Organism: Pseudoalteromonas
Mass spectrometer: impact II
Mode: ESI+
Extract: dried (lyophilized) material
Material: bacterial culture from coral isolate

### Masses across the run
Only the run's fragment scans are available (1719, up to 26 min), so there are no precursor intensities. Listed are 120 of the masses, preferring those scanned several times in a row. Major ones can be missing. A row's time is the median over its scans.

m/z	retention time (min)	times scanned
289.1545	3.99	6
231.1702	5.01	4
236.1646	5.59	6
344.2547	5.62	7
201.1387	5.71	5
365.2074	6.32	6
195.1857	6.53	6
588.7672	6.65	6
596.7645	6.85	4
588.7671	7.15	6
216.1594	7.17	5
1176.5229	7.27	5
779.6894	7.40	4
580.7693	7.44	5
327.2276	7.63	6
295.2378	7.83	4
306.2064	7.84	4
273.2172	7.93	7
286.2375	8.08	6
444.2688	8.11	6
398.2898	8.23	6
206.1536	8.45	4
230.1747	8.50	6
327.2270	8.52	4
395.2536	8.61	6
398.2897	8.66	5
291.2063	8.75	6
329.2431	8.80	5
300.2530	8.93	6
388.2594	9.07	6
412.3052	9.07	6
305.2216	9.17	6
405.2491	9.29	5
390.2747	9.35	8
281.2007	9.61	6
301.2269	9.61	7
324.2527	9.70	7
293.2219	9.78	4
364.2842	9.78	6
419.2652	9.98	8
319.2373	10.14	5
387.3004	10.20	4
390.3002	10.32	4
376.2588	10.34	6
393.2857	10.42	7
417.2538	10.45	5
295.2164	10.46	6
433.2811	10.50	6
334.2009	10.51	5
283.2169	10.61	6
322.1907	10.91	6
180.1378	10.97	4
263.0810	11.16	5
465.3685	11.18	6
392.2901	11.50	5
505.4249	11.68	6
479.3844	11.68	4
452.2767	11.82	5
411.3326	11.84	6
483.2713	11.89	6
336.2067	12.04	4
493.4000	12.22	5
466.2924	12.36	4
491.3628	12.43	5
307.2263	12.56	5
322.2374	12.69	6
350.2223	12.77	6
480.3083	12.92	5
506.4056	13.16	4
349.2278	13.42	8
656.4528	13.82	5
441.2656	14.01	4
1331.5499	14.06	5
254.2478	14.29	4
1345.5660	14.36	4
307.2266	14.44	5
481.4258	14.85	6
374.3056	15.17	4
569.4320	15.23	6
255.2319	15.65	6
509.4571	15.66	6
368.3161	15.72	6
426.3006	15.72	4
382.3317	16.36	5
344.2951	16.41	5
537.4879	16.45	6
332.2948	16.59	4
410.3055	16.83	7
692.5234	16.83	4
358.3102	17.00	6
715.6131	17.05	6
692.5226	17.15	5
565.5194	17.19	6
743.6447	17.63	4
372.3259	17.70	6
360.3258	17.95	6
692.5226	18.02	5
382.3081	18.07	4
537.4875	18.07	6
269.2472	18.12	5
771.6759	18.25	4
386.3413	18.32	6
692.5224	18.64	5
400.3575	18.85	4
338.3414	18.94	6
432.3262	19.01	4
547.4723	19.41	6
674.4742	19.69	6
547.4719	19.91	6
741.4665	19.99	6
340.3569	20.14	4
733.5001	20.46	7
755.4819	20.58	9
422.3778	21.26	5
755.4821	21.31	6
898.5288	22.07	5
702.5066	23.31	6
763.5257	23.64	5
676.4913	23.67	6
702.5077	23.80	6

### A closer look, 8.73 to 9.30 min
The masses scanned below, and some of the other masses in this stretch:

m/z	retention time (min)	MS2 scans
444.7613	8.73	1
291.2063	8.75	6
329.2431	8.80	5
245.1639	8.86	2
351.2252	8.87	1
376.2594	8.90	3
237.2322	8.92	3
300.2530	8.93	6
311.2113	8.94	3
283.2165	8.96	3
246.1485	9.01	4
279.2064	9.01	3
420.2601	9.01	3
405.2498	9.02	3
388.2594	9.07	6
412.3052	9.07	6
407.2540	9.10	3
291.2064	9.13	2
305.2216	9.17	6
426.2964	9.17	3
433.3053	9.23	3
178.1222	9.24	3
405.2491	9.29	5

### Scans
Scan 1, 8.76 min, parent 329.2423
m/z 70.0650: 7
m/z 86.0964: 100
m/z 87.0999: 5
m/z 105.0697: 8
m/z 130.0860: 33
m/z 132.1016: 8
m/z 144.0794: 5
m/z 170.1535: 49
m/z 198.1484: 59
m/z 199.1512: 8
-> C17H33N2O4+; most likely C17H32N2O4 as [M+H]+. No structure assigned. Confidence 0.97. Class: Carboxylic acids and derivatives.
Assigned peaks:
- m/z 70.0650 C4H8N+
- m/z 86.0964 C5H12N+
- m/z 105.0697 C8H9+
- m/z 130.0860 C6H12NO2+
- m/z 132.1016 C6H14NO2+
- m/z 170.1535 C10H20NO+
- m/z 198.1484 C11H20NO2+

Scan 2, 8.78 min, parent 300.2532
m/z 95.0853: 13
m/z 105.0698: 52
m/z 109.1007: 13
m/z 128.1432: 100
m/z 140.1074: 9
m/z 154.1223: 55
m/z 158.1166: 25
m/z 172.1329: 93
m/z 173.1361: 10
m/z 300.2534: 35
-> Ion formula C17H34NO3+; adduct and structure open. Confidence 0.97.
Assigned peaks:
- m/z 95.0853 C7H11+
- m/z 105.0698 C8H9+
- m/z 109.1007 C8H13+
- m/z 128.1432 C8H18N+
- m/z 140.1074 C8H14NO+
- m/z 154.1223 C9H16NO+
- m/z 158.1166 C8H16NO2+
- m/z 172.1329 C9H18NO2+
- m/z 300.2534 C17H34NO3+ (precursor)

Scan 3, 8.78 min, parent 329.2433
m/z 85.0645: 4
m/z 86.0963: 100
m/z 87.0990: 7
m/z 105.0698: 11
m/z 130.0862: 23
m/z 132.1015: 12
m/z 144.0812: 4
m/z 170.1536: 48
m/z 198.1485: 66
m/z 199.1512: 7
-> C17H33N2O4+; most likely C17H32N2O4 as [M+H]+. No structure assigned. Confidence 0.98. Class: Carboxylic acids and derivatives.
Assigned peaks:
- m/z 85.0645 C5H9O+
- m/z 86.0963 C5H12N+
- m/z 105.0698 C8H9+
- m/z 130.0862 C6H12NO2+
- m/z 132.1015 C6H14NO2+
- m/z 144.0812 C10H10N+
- m/z 170.1536 C10H20NO+
- m/z 198.1485 C11H20NO2+

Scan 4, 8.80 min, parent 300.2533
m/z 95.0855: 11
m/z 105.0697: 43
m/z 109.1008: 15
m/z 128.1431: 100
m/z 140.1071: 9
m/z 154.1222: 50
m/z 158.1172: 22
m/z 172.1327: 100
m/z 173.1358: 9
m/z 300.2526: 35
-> Ion formula C17H34NO3+; adduct and structure open. Confidence 0.97.
Assigned peaks:
- m/z 95.0855 C7H11+
- m/z 105.0697 C8H9+
- m/z 109.1008 C8H13+
- m/z 128.1431 C8H18N+
- m/z 140.1071 C8H14NO+
- m/z 154.1222 C9H16NO+
- m/z 158.1172 C8H16NO2+
- m/z 172.1327 C9H18NO2+
- m/z 300.2526 C17H34NO3+ (precursor)

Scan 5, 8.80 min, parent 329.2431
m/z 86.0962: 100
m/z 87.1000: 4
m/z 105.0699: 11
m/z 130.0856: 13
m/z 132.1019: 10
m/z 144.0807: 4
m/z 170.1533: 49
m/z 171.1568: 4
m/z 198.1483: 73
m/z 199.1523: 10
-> C17H33N2O4+; most likely C17H32N2O4 as [M+H]+. No structure assigned. Confidence 0.98.
Assigned peaks:
- m/z 86.0962 C5H12N+
- m/z 105.0699 C8H9+
- m/z 130.0856 C6H12NO2+
- m/z 132.1019 C6H14NO2+
- m/z 144.0807 C10H10N+
- m/z 170.1533 C10H20NO+
- m/z 198.1483 C11H20NO2+

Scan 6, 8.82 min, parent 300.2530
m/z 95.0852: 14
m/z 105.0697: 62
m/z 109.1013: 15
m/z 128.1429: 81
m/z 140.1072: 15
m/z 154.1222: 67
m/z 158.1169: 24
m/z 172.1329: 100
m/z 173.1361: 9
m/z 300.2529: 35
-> Ion formula C17H34NO3+; adduct and structure open. Confidence 0.97.
Assigned peaks:
- m/z 95.0852 C7H11+
- m/z 105.0697 C8H9+
- m/z 109.1013 C8H13+
- m/z 128.1429 C8H18N+
- m/z 140.1072 C8H14NO+
- m/z 154.1222 C9H16NO+
- m/z 158.1169 C8H16NO2+
- m/z 172.1329 C9H18NO2+
- m/z 300.2529 C17H34NO3+ (precursor)

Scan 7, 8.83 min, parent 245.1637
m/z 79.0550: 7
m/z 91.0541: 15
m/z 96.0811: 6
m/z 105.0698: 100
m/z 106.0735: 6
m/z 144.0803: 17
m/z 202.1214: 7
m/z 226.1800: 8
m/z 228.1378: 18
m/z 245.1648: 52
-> Ion formula C15H21N2O+; adduct and structure open. Confidence 0.99.
Assigned peaks:
- m/z 79.0550 C6H7+
- m/z 91.0541 C7H7+
- m/z 96.0811 C6H10N+
- m/z 105.0698 C8H9+
- m/z 144.0803 C10H10N+
- m/z 228.1378 C15H18NO+ (loss of NH3)
- m/z 245.1648 C15H21N2O+ (precursor)
Possible structures for C15H20N2O [M+H]+ (probability):
- Tricladin A, CCC1(C)N=C(C)C(=O)N1CCc1ccccc1 (0.13)
- something else (0.87)

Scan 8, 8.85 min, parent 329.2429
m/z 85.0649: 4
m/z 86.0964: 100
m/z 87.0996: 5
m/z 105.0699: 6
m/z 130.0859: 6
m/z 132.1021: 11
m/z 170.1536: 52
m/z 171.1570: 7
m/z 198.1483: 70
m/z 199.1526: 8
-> C17H33N2O4+; most likely C17H32N2O4 as [M+H]+. No structure assigned. Confidence 0.99.
Assigned peaks:
- m/z 85.0649 C5H9O+
- m/z 86.0964 C5H12N+
- m/z 105.0699 C8H9+
- m/z 130.0859 C6H12NO2+
- m/z 132.1021 C6H14NO2+
- m/z 170.1536 C10H20NO+
- m/z 198.1483 C11H20NO2+

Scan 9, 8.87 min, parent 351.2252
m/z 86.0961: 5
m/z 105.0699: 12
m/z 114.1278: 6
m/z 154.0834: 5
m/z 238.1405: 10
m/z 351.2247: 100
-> Appears at about the same time as scan 1, and the two masses fit one molecule, C17H32N2O4, as [M+H]+ there and [M+Na]+ here. That would make the ion C17H32N2NaO4+.
Assigned peaks:
- m/z 86.0961 C5H12N+
- m/z 105.0699 C8H9+
- m/z 114.1278 C7H16N+
- m/z 154.0834 C6H13NNaO2+
- m/z 238.1405 C11H21NNaO3+
- m/z 351.2247 C17H32N2NaO4+ (precursor)

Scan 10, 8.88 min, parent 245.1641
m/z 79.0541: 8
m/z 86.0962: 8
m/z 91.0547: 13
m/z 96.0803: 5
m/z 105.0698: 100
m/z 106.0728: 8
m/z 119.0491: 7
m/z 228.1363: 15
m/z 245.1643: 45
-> Ion formula C15H21N2O+; adduct and structure open. Confidence 0.99.
Assigned peaks:
- m/z 79.0541 C6H7+
- m/z 86.0962 C5H12N+
- m/z 91.0547 C7H7+
- m/z 96.0803 C6H10N+
- m/z 105.0698 C8H9+
- m/z 119.0491 C8H7O+
- m/z 245.1643 C15H21N2O+ (precursor)
Possible structures for C15H20N2O [M+H]+ (probability):
- Tricladin A, CCC1(C)N=C(C)C(=O)N1CCc1ccccc1 (0.13)
- something else (0.87)

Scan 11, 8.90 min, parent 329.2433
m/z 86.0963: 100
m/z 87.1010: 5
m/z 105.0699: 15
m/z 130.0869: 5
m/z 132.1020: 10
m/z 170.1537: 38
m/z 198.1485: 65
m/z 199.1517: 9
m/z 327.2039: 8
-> C17H33N2O4+; most likely C17H32N2O4 as [M+H]+. No structure assigned. Confidence 0.99. Class: Carboxylic acids and derivatives.
Assigned peaks:
- m/z 86.0963 C5H12N+
- m/z 105.0699 C8H9+
- m/z 130.0869 C6H12NO2+
- m/z 132.1020 C6H14NO2+
- m/z 170.1537 C10H20NO+
- m/z 198.1485 C11H20NO2+

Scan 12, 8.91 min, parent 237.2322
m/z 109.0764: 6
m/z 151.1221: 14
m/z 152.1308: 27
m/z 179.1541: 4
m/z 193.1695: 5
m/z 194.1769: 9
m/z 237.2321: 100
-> C15H29N2+; most likely C15H28N2 as [M+H]+. No structure assigned. Confidence 0.91.
Assigned peaks:
- m/z 109.0764 C6H9N2+
- m/z 151.1221 C9H15N2+ (loss of C6H14)
- m/z 179.1541 C11H19N2+ (loss of C4H10)
- m/z 193.1695 C12H21N2+ (loss of C3H8)
- m/z 237.2321 C15H29N2+ (precursor)
Possible structures for C15H28N2 [M+H]+ (probability):
- CC(C)Cc1nc(CC(C)C)c(CC(C)C)[nH]1 (in silico) (0.16)
- something else (0.84)

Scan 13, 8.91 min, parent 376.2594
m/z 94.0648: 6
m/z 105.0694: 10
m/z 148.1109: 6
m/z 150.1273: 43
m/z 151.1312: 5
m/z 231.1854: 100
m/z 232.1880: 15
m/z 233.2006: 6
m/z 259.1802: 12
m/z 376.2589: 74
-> Tentative composition C21H34N3O3+. Confidence 0.60.
Assigned peaks:
- m/z 94.0648 C6H8N+
- m/z 105.0694 C8H9+
- m/z 150.1273 C10H16N+
- m/z 231.1854 C15H23N2+
- m/z 233.2006 C15H25N2+
- m/z 259.1802 C16H23N2O+
- m/z 376.2589 C21H34N3O3+ (precursor)

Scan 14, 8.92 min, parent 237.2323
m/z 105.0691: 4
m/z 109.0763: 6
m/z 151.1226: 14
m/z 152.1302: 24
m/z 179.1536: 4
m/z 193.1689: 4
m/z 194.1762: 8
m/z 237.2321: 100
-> C15H29N2+; most likely C15H28N2 as [M+H]+. No structure assigned. Confidence 0.91.
Assigned peaks:
- m/z 105.0691 C8H9+
- m/z 109.0763 C6H9N2+
- m/z 151.1226 C9H15N2+ (loss of C6H14)
- m/z 179.1536 C11H19N2+ (loss of C4H10)
- m/z 193.1689 C12H21N2+ (loss of C3H8)
- m/z 237.2321 C15H29N2+ (precursor)
Possible structures for C15H28N2 [M+H]+ (probability):
- CC(C)Cc1nc(CC(C)C)c(CC(C)C)[nH]1 (in silico) (0.16)
- something else (0.84)

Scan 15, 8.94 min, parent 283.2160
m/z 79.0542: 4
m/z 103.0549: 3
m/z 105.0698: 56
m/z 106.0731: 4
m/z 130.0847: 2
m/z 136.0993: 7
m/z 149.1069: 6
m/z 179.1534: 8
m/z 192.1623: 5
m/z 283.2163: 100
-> Ion formula C19H27N2+; adduct and structure open. Confidence 0.99.
Assigned peaks:
- m/z 79.0542 C6H7+
- m/z 103.0549 C8H7+
- m/z 105.0698 C8H9+
- m/z 136.0993 C8H12N2+•
- m/z 149.1069 C9H13N2+
- m/z 179.1534 C11H19N2+
- m/z 283.2163 C19H27N2+ (precursor)

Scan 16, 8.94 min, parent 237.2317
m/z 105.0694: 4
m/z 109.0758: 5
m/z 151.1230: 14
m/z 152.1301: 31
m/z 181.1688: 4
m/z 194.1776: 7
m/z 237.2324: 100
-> C15H29N2+; most likely C15H28N2 as [M+H]+. No structure assigned. Confidence 0.91.
Assigned peaks:
- m/z 105.0694 C8H9+
- m/z 109.0758 C6H9N2+
- m/z 151.1230 C9H15N2+ (loss of C6H14)
- m/z 237.2324 C15H29N2+ (precursor)
Possible structures for C15H28N2 [M+H]+ (probability):
- CC(C)Cc1nc(CC(C)C)c(CC(C)C)[nH]1 (in silico) (0.16)
- something else (0.84)

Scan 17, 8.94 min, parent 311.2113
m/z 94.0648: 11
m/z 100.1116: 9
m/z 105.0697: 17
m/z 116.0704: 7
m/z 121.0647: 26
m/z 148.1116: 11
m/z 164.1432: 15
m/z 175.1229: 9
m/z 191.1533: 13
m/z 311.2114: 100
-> Tentative composition C20H27N2O+. Confidence 0.78.
Assigned peaks:
- m/z 94.0648 C6H8N+
- m/z 100.1116 C6H14N+
- m/z 105.0697 C8H9+
- m/z 121.0647 C8H9O+
- m/z 148.1116 C10H14N+
- m/z 164.1432 C11H18N+
- m/z 175.1229 C11H15N2+
- m/z 191.1533 C12H19N2+
- m/z 311.2114 C20H27N2O+ (precursor)

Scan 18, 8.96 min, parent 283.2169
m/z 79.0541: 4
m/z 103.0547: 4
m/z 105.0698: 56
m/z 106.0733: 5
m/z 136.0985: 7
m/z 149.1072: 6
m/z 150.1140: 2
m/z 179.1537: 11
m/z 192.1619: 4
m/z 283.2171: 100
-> Ion formula C19H27N2+; adduct and structure open. Confidence 0.99.
Assigned peaks:
- m/z 79.0541 C6H7+
- m/z 103.0547 C8H7+
- m/z 105.0698 C8H9+
- m/z 136.0985 C8H12N2+•
- m/z 149.1072 C9H13N2+
- m/z 179.1537 C11H19N2+
- m/z 283.2171 C19H27N2+ (precursor)

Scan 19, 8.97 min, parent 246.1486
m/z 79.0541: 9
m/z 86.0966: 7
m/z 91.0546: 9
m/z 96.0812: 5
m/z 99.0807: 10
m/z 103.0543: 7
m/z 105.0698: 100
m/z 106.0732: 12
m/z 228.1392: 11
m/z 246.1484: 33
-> C15H20NO2+; most likely C15H19NO2 as [M+H]+. No structure assigned. Confidence 0.97.
Assigned peaks:
- m/z 79.0541 C6H7+
- m/z 86.0966 C5H12N+
- m/z 91.0546 C7H7+
- m/z 96.0812 C6H10N+
- m/z 99.0807 C6H11O+
- m/z 103.0543 C8H7+
- m/z 105.0698 C8H9+
- m/z 228.1392 C15H18NO+ (loss of H2O)
- m/z 246.1484 C15H20NO2+ (precursor)

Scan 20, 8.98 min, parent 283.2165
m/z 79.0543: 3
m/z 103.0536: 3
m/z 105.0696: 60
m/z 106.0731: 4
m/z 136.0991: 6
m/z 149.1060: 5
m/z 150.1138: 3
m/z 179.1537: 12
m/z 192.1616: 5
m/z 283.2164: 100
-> Ion formula C19H27N2+; adduct and structure open. Confidence 0.99.
Assigned peaks:
- m/z 79.0543 C6H7+
- m/z 103.0536 C8H7+
- m/z 105.0696 C8H9+
- m/z 179.1537 C11H19N2+
- m/z 283.2164 C19H27N2+ (precursor)

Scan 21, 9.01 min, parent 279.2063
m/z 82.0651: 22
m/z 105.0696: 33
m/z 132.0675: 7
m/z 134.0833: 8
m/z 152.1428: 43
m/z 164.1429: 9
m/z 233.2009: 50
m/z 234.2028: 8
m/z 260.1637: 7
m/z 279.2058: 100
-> Ion formula C16H27N2O2+; adduct and structure open. Confidence 0.98.
Assigned peaks:
- m/z 82.0651 C5H8N+
- m/z 105.0696 C8H9+
- m/z 132.0675 C8H8N2+•
- m/z 134.0833 C8H10N2+•
- m/z 152.1428 C10H18N+
- m/z 164.1429 C11H18N+
- m/z 233.2009 C15H25N2+ (loss of CH2O2)
- m/z 279.2058 C16H27N2O2+ (precursor)

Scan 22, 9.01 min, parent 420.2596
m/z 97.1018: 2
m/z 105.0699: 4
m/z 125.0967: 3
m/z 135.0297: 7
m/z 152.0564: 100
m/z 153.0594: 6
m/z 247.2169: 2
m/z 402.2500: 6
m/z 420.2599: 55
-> C21H34N5O4+; most likely C21H33N5O4 as [M+H]+. No structure assigned. Confidence 0.92. Class: Imidazopyrimidines.
Assigned peaks:
- m/z 135.0297 C5H3N4O+
- m/z 152.0564 C5H6N5O+
- m/z 402.2500 C21H32N5O3+ (loss of H2O)
- m/z 420.2599 C21H34N5O4+ (precursor)
Possible structures for C21H33N5O4 [M+H]+ (probability):
- O=C(O)CCCCCCCCCCCCCCC(=O)Nc1nc2[nH]cnc2c(=O)[nH]1 (in silico) (0.23)
- something else (0.77)

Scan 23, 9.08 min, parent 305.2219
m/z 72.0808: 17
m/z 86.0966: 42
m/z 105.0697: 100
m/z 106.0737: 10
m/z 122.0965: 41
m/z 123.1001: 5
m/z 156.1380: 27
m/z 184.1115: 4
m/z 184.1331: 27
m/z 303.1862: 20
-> C18H29N2O2+; most likely C18H28N2O2 as [M+H]+. No structure assigned. Confidence 0.99. Class: Carboxylic acids and derivatives.
Assigned peaks:
- m/z 72.0808 C4H10N+
- m/z 86.0966 C5H12N+
- m/z 105.0697 C8H9+
- m/z 122.0965 C8H12N+
- m/z 156.1380 C9H18NO+
- m/z 184.1331 C10H18NO2+
Possible structures for C18H28N2O2 [M+H]+ (probability):
- 2-(butanoylamino)-4-methyl-N-(2-phenylethyl)pentanamide, CCCC(=O)NC(CC(C)C)C(=O)NCCc1ccccc1 (0.13)
- CCCC(=O)NC(C(=O)NCCc1ccccc1)C(C)CC (in silico) (0.04)
- something else (0.83)

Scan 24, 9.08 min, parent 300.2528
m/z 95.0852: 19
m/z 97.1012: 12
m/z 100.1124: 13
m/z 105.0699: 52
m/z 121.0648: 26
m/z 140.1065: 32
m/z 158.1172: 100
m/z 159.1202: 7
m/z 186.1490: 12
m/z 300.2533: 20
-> Tentative composition C17H34NO3+. Confidence 0.82.
Assigned peaks:
- m/z 95.0852 C7H11+
- m/z 97.1012 C7H13+
- m/z 100.1124 C6H14N+
- m/z 105.0699 C8H9+
- m/z 121.0648 C8H9O+
- m/z 140.1065 C8H14NO+
- m/z 158.1172 C8H16NO2+
- m/z 186.1490 C10H20NO2+
- m/z 300.2533 C17H34NO3+ (precursor)

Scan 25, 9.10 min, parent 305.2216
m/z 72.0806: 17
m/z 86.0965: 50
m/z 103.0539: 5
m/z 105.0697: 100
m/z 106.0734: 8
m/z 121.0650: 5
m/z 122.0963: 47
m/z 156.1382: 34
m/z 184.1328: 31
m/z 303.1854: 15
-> C18H29N2O2+; most likely C18H28N2O2 as [M+H]+. No structure assigned. Confidence 0.99. Class: Carboxylic acids and derivatives.
Assigned peaks:
- m/z 72.0806 C4H10N+
- m/z 86.0965 C5H12N+
- m/z 103.0539 C8H7+
- m/z 105.0697 C8H9+
- m/z 121.0650 C8H9O+
- m/z 122.0963 C8H12N+
- m/z 156.1382 C9H18NO+
- m/z 184.1328 C10H18NO2+
Possible structures for C18H28N2O2 [M+H]+ (probability):
- 2-(butanoylamino)-4-methyl-N-(2-phenylethyl)pentanamide, CCCC(=O)NC(CC(C)C)C(=O)NCCc1ccccc1 (0.13)
- CCCC(=O)NC(C(=O)NCCc1ccccc1)C(C)CC (in silico) (0.04)
- something else (0.83)

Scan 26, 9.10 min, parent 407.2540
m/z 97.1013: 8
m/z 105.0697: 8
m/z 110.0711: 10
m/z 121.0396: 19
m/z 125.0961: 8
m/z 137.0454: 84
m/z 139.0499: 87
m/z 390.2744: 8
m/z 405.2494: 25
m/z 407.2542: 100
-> C22H35N2O5+; most likely C22H34N2O5 as [M+H]+. No structure assigned. This scan alone may not settle the call. Confidence 0.78.
Assigned peaks:
- m/z 97.1013 C7H13+
- m/z 105.0697 C8H9+
- m/z 121.0396 C6H5N2O+
- m/z 125.0961 C8H13O+
- m/z 137.0454 C4H9O5+
- m/z 139.0499 C6H7N2O2+

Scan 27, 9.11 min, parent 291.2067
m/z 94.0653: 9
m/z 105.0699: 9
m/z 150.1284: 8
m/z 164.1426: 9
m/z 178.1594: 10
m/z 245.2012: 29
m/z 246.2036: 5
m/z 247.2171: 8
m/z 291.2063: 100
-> Ion formula C17H27N2O2+; adduct and structure open. Confidence 0.99.
Assigned peaks:
- m/z 94.0653 C6H8N+
- m/z 105.0699 C8H9+
- m/z 150.1284 C10H16N+
- m/z 164.1426 C11H18N+
- m/z 178.1594 C12H20N+
- m/z 245.2012 C16H25N2+ (loss of CH2O2)
- m/z 247.2171 C16H27N2+ (loss of CO2)
- m/z 291.2063 C17H27N2O2+ (precursor)

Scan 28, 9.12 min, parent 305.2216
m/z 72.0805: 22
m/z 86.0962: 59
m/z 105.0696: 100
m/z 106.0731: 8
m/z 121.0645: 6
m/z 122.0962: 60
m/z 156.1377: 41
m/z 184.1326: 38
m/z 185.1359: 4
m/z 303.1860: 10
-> C18H29N2O2+; most likely C18H28N2O2 as [M+H]+. No structure assigned. Confidence 0.99. Class: Carboxylic acids and derivatives.
Assigned peaks:
- m/z 72.0805 C4H10N+
- m/z 86.0962 C5H12N+
- m/z 105.0696 C8H9+
- m/z 121.0645 C8H9O+
- m/z 122.0962 C8H12N+
- m/z 156.1377 C9H18NO+
- m/z 184.1326 C10H18NO2+
Possible structures for C18H28N2O2 [M+H]+ (probability):
- 2-(butanoylamino)-4-methyl-N-(2-phenylethyl)pentanamide, CCCC(=O)NC(CC(C)C)C(=O)NCCc1ccccc1 (0.13)
- CCCC(=O)NC(C(=O)NCCc1ccccc1)C(C)CC (in silico) (0.04)
- something else (0.83)

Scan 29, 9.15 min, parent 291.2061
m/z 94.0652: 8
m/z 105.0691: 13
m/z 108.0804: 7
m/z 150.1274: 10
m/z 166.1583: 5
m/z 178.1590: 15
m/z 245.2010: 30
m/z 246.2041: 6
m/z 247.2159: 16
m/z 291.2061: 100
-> Ion formula C17H27N2O2+; adduct and structure open. Confidence 0.99.
Assigned peaks:
- m/z 94.0652 C6H8N+
- m/z 105.0691 C8H9+
- m/z 108.0804 C7H10N+
- m/z 150.1274 C10H16N+
- m/z 166.1583 C11H20N+
- m/z 178.1590 C12H20N+
- m/z 245.2010 C16H25N2+ (loss of CH2O2)
- m/z 247.2159 C16H27N2+ (loss of CO2)
- m/z 291.2061 C17H27N2O2+ (precursor)

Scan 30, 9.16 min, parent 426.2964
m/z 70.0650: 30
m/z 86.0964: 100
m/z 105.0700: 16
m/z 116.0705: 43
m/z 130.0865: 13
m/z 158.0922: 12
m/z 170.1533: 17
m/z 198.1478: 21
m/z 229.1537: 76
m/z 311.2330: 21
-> C22H40N3O5+; most likely C22H39N3O5 as [M+H]+. No structure assigned. Confidence 0.96.
Assigned peaks:
- m/z 70.0650 C4H8N+
- m/z 86.0964 C5H12N+
- m/z 105.0700 C8H9+
- m/z 116.0705 C5H10NO2+
- m/z 130.0865 C6H12NO2+
- m/z 158.0922 C6H12N3O2+
- m/z 170.1533 C10H20NO+
- m/z 198.1478 C11H20NO2+
- m/z 229.1537 C11H21N2O3+
- m/z 311.2330 C17H31N2O3+

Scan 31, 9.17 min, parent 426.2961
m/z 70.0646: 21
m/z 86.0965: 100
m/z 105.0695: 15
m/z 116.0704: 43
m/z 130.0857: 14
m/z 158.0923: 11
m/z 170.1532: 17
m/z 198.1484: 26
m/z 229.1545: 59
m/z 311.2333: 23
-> C22H40N3O5+; most likely C22H39N3O5 as [M+H]+. No structure assigned. Confidence 0.96.
Assigned peaks:
- m/z 70.0646 C4H8N+
- m/z 86.0965 C5H12N+
- m/z 105.0695 C8H9+
- m/z 116.0704 C5H10NO2+
- m/z 130.0857 C6H12NO2+
- m/z 158.0923 C6H12N3O2+
- m/z 170.1532 C10H20NO+
- m/z 198.1484 C11H20NO2+
- m/z 229.1545 C11H21N2O3+
- m/z 311.2333 C17H31N2O3+

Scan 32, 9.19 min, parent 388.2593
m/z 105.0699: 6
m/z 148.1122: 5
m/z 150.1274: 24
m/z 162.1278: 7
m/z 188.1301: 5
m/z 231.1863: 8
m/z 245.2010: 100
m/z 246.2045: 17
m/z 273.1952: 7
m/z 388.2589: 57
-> By mass alone: 162.1278 C11H16N+, 150.1274 C10H16N+, 105.0699 C8H9+. Tentative formulas, best first: C22H34N3O3+, score 0.42. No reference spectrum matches.

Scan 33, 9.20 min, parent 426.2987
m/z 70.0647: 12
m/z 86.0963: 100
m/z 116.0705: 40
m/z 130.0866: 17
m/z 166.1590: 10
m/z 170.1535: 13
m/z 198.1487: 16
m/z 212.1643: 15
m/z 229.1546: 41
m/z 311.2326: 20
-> C22H40N3O5+; most likely C22H39N3O5 as [M+H]+. No structure assigned. Confidence 0.96.
Assigned peaks:
- m/z 70.0647 C4H8N+
- m/z 86.0963 C5H12N+
- m/z 116.0705 C5H10NO2+
- m/z 130.0866 C6H12NO2+
- m/z 166.1590 C11H20N+
- m/z 170.1535 C10H20NO+
- m/z 198.1487 C11H20NO2+
- m/z 212.1643 C12H22NO2+
- m/z 229.1546 C11H21N2O3+
- m/z 311.2326 C17H31N2O3+

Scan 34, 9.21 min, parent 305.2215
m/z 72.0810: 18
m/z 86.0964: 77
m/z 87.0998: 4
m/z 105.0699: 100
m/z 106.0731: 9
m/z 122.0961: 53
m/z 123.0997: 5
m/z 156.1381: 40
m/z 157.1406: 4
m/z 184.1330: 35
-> C18H29N2O2+; most likely C18H28N2O2 as [M+H]+. No structure assigned. Confidence 0.99. Class: Carboxylic acids and derivatives.
Assigned peaks:
- m/z 72.0810 C4H10N+
- m/z 86.0964 C5H12N+
- m/z 105.0699 C8H9+
- m/z 122.0961 C8H12N+
- m/z 156.1381 C9H18NO+
- m/z 184.1330 C10H18NO2+
Possible structures for C18H28N2O2 [M+H]+ (probability):
- 2-(butanoylamino)-4-methyl-N-(2-phenylethyl)pentanamide, CCCC(=O)NC(CC(C)C)C(=O)NCCc1ccccc1 (0.13)
- CCCC(=O)NC(C(=O)NCCc1ccccc1)C(C)CC (in silico) (0.04)
- something else (0.83)

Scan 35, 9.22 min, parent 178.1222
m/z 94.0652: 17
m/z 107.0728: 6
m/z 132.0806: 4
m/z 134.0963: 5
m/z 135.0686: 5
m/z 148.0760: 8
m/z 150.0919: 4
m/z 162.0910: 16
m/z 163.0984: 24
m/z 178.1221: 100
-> C11H16NO+; most likely C11H15NO as [M+H]+. No structure assigned. Confidence 0.90.
Assigned peaks:
- m/z 94.0652 C6H8N+ (loss of C5H8O)
- m/z 107.0728 C7H9N+•
- m/z 132.0806 C9H10N+ (loss of C2H6O)
- m/z 134.0963 C9H12N+ (loss of C2H4O)
- m/z 135.0686 C8H9NO+•
- m/z 148.0760 C9H10NO+ (loss of C2H6)
- m/z 150.0919 C9H12NO+ (loss of C2H4)
- m/z 162.0910 C10H12NO+ (loss of CH4)
- m/z 163.0984 C10H13NO+•
- m/z 178.1221 C11H16NO+ (precursor)

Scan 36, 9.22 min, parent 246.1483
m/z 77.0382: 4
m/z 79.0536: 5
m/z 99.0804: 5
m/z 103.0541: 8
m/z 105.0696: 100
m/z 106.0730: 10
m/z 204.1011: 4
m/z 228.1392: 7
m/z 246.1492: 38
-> Ion formula C15H20NO2+; adduct and structure open. Confidence 1.00.
Assigned peaks:
- m/z 77.0382 C6H5+
- m/z 79.0536 C6H7+
- m/z 99.0804 C6H11O+
- m/z 103.0541 C8H7+
- m/z 105.0696 C8H9+
- m/z 204.1011 C12H14NO2+ (loss of C3H6)
- m/z 228.1392 C15H18NO+ (loss of H2O)
- m/z 246.1492 C15H20NO2+ (precursor)

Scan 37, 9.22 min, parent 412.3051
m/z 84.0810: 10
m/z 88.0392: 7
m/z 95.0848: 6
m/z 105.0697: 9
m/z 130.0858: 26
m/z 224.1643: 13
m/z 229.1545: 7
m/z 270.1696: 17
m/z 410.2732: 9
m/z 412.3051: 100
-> Level 4: C23H41NO5 | [M+H]+.
Assigned peaks:
- m/z 84.0810 C5H10N+
- m/z 88.0392 C3H6NO2+
- m/z 95.0848 C7H11+
- m/z 105.0697 C8H9+
- m/z 130.0858 C6H12NO2+
- m/z 224.1643 C13H22NO2+
- m/z 270.1696 C14H24NO4+
- m/z 412.3051 C23H42NO5+ (precursor)

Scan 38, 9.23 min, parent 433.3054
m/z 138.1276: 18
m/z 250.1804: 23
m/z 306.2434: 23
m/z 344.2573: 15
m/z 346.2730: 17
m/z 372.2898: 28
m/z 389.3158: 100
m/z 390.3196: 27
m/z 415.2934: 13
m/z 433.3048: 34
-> Ion formula C25H41N2O4+; adduct and structure open. Confidence 0.93.
Assigned peaks:
- m/z 138.1276 C9H16N+
- m/z 250.1804 C15H24NO2+
- m/z 306.2434 C19H32NO2+
- m/z 344.2573 C22H34NO2+ (loss of C3H7NO2)
- m/z 346.2730 C22H36NO2+ (loss of C3H5NO2)
- m/z 372.2898 C24H38NO2+ (loss of CH3NO2)
- m/z 389.3158 C24H41N2O2+ (loss of CO2)
- m/z 415.2934 C25H39N2O3+ (loss of H2O)
- m/z 433.3048 C25H41N2O4+ (precursor)

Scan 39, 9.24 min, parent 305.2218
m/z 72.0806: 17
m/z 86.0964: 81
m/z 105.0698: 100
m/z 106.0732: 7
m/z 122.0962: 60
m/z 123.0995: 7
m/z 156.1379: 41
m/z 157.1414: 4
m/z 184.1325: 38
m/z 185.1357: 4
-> C18H29N2O2+; most likely C18H28N2O2 as [M+H]+. No structure assigned. Confidence 0.99. Class: Carboxylic acids and derivatives.
Assigned peaks:
- m/z 72.0806 C4H10N+
- m/z 86.0964 C5H12N+
- m/z 105.0698 C8H9+
- m/z 122.0962 C8H12N+
- m/z 156.1379 C9H18NO+
- m/z 184.1325 C10H18NO2+
Possible structures for C18H28N2O2 [M+H]+ (probability):
- 2-(butanoylamino)-4-methyl-N-(2-phenylethyl)pentanamide, CCCC(=O)NC(CC(C)C)C(=O)NCCc1ccccc1 (0.13)
- CCCC(=O)NC(C(=O)NCCc1ccccc1)C(C)CC (in silico) (0.04)
- something else (0.83)

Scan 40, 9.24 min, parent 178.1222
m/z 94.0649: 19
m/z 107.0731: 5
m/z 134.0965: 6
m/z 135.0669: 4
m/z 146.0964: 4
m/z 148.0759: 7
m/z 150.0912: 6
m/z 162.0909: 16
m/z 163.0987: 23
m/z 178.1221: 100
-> C11H16NO+; most likely C11H15NO as [M+H]+. No structure assigned. Confidence 0.90.
Assigned peaks:
- m/z 94.0649 C6H8N+ (loss of C5H8O)
- m/z 107.0731 C7H9N+•
- m/z 134.0965 C9H12N+ (loss of C2H4O)
- m/z 135.0669 C8H9NO+•
- m/z 146.0964 C10H12N+ (loss of CH4O)
- m/z 148.0759 C9H10NO+ (loss of C2H6)
- m/z 150.0912 C9H12NO+ (loss of C2H4)
- m/z 162.0909 C10H12NO+ (loss of CH4)
- m/z 163.0987 C10H13NO+•
- m/z 178.1221 C11H16NO+ (precursor)

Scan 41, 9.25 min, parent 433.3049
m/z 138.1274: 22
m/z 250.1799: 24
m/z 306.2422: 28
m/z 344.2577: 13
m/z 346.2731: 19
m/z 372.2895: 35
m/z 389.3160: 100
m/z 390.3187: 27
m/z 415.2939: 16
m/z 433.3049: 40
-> C25H41N2O4+; most likely C25H40N2O4 as [M+H]+. No structure assigned. Confidence 0.72.
Assigned peaks:
- m/z 138.1274 C9H16N+
- m/z 250.1799 C15H24NO2+
- m/z 306.2422 C19H32NO2+
- m/z 344.2577 C22H34NO2+ (loss of C3H7NO2)
- m/z 346.2731 C22H36NO2+ (loss of C3H5NO2)
- m/z 372.2895 C24H38NO2+ (loss of CH3NO2)
- m/z 389.3160 C24H41N2O2+ (loss of CO2)
- m/z 415.2939 C25H39N2O3+ (loss of H2O)
- m/z 433.3049 C25H41N2O4+ (precursor)

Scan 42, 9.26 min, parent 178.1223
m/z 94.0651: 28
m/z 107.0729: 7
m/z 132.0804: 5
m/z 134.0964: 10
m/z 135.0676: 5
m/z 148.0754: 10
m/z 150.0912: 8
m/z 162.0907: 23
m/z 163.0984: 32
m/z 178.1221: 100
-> C11H16NO+; most likely C11H15NO as [M+H]+. No structure assigned. Confidence 0.90.
Assigned peaks:
- m/z 94.0651 C6H8N+ (loss of C5H8O)
- m/z 107.0729 C7H9N+•
- m/z 132.0804 C9H10N+ (loss of C2H6O)
- m/z 134.0964 C9H12N+ (loss of C2H4O)
- m/z 135.0676 C8H9NO+•
- m/z 148.0754 C9H10NO+ (loss of C2H6)
- m/z 150.0912 C9H12NO+ (loss of C2H4)
- m/z 162.0907 C10H12NO+ (loss of CH4)
- m/z 163.0984 C10H13NO+•
- m/z 178.1221 C11H16NO+ (precursor)

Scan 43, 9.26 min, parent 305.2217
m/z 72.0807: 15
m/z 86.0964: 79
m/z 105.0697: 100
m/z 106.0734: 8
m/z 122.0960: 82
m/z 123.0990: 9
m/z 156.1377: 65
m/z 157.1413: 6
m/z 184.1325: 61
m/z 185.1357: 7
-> C18H29N2O2+; most likely C18H28N2O2 as [M+H]+. No structure assigned. Confidence 0.99. Class: Carboxylic acids and derivatives.
Assigned peaks:
- m/z 72.0807 C4H10N+
- m/z 86.0964 C5H12N+
- m/z 105.0697 C8H9+
- m/z 122.0960 C8H12N+
- m/z 156.1377 C9H18NO+
- m/z 184.1325 C10H18NO2+
Possible structures for C18H28N2O2 [M+H]+ (probability):
- 2-(butanoylamino)-4-methyl-N-(2-phenylethyl)pentanamide, CCCC(=O)NC(CC(C)C)C(=O)NCCc1ccccc1 (0.13)
- CCCC(=O)NC(C(=O)NCCc1ccccc1)C(C)CC (in silico) (0.04)
- something else (0.83)

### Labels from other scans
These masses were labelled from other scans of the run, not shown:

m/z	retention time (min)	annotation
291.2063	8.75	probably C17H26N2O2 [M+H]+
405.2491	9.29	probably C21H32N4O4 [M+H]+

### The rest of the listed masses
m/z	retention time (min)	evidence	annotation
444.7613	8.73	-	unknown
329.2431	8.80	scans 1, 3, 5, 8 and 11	probably C17H32N2O4 [M+H]+
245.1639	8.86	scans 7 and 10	C15H21N2O+
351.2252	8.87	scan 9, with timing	probably [M+Na]+ of the molecule that gives 329.2431 (C17H32N2O4)
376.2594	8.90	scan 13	tentatively C21H34N3O3+
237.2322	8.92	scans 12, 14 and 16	probably C15H28N2 [M+H]+
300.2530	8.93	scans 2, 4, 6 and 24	C17H34NO3+
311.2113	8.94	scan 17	tentatively C20H27N2O+
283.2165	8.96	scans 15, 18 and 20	C19H27N2+
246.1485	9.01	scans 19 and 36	probably C15H19NO2 [M+H]+
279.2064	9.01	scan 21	C16H27N2O2+
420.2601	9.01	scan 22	probably C21H33N5O4 [M+H]+
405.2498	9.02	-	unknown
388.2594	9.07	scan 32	unknown
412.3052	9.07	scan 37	probably C23H41NO5 [M+H]+
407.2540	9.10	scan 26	probably C22H34N2O5 [M+H]+
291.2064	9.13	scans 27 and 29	C17H27N2O2+
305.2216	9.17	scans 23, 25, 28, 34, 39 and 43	probably C18H28N2O2 [M+H]+
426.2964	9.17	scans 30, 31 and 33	probably C22H39N3O5 [M+H]+
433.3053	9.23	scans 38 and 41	probably C25H40N2O4 [M+H]+
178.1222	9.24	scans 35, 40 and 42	probably C11H15NO [M+H]+

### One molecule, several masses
- At 8.80 min, 2 masses probably come from one molecule, C17H32N2O4: 329.2431 [M+H]+ and 351.2252 [M+Na]+.